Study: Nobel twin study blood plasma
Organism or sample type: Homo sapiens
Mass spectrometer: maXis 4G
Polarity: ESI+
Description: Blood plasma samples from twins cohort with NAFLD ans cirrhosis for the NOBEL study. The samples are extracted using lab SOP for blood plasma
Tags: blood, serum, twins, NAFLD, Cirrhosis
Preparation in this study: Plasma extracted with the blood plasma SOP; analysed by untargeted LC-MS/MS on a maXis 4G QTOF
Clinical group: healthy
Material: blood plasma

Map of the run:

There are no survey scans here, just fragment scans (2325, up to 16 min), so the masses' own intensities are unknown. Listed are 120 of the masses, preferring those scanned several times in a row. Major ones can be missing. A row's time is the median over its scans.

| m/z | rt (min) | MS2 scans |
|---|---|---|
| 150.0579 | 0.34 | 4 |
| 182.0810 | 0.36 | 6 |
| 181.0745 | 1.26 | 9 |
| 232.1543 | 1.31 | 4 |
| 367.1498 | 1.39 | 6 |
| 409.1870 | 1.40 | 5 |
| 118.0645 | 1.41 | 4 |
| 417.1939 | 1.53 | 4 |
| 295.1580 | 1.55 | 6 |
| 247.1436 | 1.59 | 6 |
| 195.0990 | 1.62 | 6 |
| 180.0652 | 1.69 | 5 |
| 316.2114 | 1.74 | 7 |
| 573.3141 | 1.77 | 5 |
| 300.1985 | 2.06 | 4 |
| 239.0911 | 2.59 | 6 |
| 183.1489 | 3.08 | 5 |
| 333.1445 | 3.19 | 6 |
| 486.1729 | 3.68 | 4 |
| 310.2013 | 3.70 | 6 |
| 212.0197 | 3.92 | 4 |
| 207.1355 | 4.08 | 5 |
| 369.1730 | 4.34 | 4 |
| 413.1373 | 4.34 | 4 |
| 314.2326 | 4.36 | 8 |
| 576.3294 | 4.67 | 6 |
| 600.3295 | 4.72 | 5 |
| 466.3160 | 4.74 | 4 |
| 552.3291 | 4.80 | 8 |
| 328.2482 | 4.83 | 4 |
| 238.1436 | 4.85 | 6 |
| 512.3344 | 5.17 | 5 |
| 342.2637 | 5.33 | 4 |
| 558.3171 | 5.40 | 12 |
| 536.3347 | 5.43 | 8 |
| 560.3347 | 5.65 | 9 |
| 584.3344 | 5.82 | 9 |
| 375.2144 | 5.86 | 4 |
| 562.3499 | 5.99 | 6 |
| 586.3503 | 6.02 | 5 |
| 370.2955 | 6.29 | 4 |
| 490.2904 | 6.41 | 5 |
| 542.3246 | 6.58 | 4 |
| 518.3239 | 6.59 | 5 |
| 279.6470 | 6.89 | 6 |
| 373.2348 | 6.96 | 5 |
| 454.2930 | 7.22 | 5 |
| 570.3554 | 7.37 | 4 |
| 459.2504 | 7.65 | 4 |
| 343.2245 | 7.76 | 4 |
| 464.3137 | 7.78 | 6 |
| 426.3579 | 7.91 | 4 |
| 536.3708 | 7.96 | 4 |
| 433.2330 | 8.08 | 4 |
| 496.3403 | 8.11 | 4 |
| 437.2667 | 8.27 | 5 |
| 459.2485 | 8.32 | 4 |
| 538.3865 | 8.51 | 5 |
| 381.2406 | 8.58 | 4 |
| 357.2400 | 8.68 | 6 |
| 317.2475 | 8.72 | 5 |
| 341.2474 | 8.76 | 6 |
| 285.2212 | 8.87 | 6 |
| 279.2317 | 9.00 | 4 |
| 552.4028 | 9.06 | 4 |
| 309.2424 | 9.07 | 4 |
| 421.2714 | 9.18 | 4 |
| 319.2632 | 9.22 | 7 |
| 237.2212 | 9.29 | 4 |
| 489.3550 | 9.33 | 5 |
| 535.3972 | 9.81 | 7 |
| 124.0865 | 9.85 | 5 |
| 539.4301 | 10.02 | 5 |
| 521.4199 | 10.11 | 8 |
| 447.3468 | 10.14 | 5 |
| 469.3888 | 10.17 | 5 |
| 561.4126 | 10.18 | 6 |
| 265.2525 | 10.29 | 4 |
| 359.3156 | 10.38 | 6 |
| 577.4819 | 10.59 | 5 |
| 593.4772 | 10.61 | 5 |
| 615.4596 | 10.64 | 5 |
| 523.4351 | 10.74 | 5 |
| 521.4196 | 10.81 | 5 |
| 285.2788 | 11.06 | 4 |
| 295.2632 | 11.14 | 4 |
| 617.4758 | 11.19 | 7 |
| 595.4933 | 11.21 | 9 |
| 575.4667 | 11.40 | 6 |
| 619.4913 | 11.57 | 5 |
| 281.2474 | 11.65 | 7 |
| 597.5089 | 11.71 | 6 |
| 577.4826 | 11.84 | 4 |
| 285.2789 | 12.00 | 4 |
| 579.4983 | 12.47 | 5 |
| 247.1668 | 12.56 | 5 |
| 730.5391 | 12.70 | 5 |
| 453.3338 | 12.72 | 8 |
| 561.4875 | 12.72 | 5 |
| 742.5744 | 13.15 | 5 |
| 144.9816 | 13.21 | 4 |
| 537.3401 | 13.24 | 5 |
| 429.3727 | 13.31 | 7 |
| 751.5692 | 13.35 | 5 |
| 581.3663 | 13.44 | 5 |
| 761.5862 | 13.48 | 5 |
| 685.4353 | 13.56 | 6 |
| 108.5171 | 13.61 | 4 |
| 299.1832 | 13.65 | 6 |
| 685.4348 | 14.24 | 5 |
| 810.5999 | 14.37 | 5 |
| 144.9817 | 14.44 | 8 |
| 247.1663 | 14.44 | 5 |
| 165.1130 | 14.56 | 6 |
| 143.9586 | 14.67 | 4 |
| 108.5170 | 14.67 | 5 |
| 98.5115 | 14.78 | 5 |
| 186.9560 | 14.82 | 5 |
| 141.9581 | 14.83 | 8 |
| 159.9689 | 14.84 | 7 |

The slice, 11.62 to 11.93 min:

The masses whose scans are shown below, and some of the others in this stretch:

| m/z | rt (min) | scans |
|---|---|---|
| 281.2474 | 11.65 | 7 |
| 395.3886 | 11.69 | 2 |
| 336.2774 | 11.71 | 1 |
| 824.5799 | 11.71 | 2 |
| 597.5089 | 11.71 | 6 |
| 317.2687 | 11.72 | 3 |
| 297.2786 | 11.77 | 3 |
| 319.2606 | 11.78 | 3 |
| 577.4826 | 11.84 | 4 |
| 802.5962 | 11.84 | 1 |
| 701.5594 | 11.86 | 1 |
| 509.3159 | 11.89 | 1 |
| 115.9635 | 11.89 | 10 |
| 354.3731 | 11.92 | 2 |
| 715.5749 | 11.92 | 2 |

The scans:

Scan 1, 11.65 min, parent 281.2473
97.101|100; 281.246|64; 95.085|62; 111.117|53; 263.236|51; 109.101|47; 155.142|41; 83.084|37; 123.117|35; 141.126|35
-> Composition C18H33O2+; not identified further.
Peak assignments: 281.246 = C18H33O2+ (precursor) | 263.236 = C18H31O+ (loss of H2O) | 155.142 = C10H19O+ | 141.126 = C9H17O+ | 123.117 = C9H15+ | 111.117 = C8H15+ | 109.101 = C8H13+ | 97.101 = C7H13+ | 95.085 = C7H11+

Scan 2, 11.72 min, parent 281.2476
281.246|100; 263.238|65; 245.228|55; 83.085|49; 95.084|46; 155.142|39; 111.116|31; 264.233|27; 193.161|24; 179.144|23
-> Composition C18H33O2+; not identified further.

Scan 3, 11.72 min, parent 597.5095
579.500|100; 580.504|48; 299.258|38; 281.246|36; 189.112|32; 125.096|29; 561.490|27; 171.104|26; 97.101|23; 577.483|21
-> Tentative composition C36H69O6+.

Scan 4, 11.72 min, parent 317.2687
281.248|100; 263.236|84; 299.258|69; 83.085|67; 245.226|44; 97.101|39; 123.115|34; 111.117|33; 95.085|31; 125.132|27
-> Composition C18H37O4+; not identified further.

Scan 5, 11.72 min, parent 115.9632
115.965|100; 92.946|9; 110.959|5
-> Likely inorganic or metal-containing ion. A better scan would help confirm this.

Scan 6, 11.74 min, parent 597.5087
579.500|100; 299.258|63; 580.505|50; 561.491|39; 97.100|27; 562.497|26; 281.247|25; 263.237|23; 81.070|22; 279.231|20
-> Composition C36H69O6+; not identified further. A better scan would help confirm this.

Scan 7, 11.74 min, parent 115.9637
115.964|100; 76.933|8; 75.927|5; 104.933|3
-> Likely inorganic or metal-containing ion. A better scan would help confirm this.

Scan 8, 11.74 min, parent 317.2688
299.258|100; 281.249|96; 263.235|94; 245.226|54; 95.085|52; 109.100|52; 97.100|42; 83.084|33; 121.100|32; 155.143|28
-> Ion C18H37O4+, likely [M+H]+ of C18H36O4; structure open. Class: Fatty Acyls.
Chance of each structure for C18H36O4 [M+H]+: 9,10-Dihydroxystearic acid, CCCCCCCCC(O)C(O)CCCCCCCC(=O)O, p=26% | 9,12-dihydroxy stearic acid, CCCCCCC(O)CCC(O)CCCCCCCC(=O)O, p=3% | something else, p=71%
Peak assignments: 299.258 = C18H35O3+ (loss of H2O) | 263.235 = C18H31O+ (loss of 3 H2O) | 245.226 = C18H29+ | 155.143 = C10H19O+ | 121.100 = C9H13+ | 97.100 = C7H13+ | 95.085 = C7H11+

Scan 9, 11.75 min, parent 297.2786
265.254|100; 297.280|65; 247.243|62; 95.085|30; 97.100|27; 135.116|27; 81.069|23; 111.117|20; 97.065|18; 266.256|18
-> By mass alone: 97.100 C7H13+, 97.065 C6H9O+, 95.085 C7H11+, 81.069 C6H9+.

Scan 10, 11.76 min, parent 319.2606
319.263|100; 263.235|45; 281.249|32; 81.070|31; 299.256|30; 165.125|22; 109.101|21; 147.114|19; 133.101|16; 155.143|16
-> By mass alone: 155.143 C10H19O+, 109.101 C8H13+, 81.070 C6H9+.

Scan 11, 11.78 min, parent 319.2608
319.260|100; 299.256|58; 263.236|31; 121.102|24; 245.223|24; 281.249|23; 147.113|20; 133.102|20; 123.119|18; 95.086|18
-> Composition C19H36NaO2+; not identified further. Another ion of the same compound would help confirm this.

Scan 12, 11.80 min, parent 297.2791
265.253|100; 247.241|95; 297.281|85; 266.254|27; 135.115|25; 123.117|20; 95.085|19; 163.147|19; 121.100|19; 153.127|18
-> Mass differences fit CH4O to 265.253. By mass alone: 153.127 C10H17O+, 123.117 C9H15+, 95.085 C7H11+.

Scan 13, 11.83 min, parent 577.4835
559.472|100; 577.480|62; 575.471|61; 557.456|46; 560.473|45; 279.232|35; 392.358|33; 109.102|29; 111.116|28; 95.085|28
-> Composition C36H65O5+; not identified further. A better scan would help confirm this.

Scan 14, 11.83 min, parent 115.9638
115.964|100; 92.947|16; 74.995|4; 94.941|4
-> Likely inorganic or metal-containing ion. A better scan would help confirm this.

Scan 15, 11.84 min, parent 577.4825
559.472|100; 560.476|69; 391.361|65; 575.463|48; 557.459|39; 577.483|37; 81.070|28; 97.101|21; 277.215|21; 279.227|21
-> Tentative composition C36H65O5+.

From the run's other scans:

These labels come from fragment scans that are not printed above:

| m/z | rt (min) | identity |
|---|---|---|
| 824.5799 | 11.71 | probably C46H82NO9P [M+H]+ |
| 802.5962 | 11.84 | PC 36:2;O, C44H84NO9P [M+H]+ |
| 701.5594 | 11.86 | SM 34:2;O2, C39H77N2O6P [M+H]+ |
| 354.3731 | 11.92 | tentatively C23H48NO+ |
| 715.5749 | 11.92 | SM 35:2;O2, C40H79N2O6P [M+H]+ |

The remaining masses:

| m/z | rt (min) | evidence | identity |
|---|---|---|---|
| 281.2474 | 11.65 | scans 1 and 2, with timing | probably [M+H-2H2O]+ of the molecule that gives 317.2687 (C18H36O4) |
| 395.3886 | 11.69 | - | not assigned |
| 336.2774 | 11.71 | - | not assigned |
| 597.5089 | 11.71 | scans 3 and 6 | tentatively C36H69O6+ |
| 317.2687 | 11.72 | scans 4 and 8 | probably C18H36O4 [M+H]+ |
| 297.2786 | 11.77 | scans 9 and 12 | not assigned |
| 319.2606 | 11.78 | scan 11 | probably C19H36NaO2+ |
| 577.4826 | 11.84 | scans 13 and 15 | probably C36H65O5+ |
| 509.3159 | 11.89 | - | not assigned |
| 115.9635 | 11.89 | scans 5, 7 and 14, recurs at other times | probably an inorganic or metal-containing ion (perhaps background, or a peak's tail) |

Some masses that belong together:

- At 11.72 min, 2 masses probably come from one molecule, C18H36O4: 317.2687 [M+H]+ and 281.2474 [M+H-2H2O]+.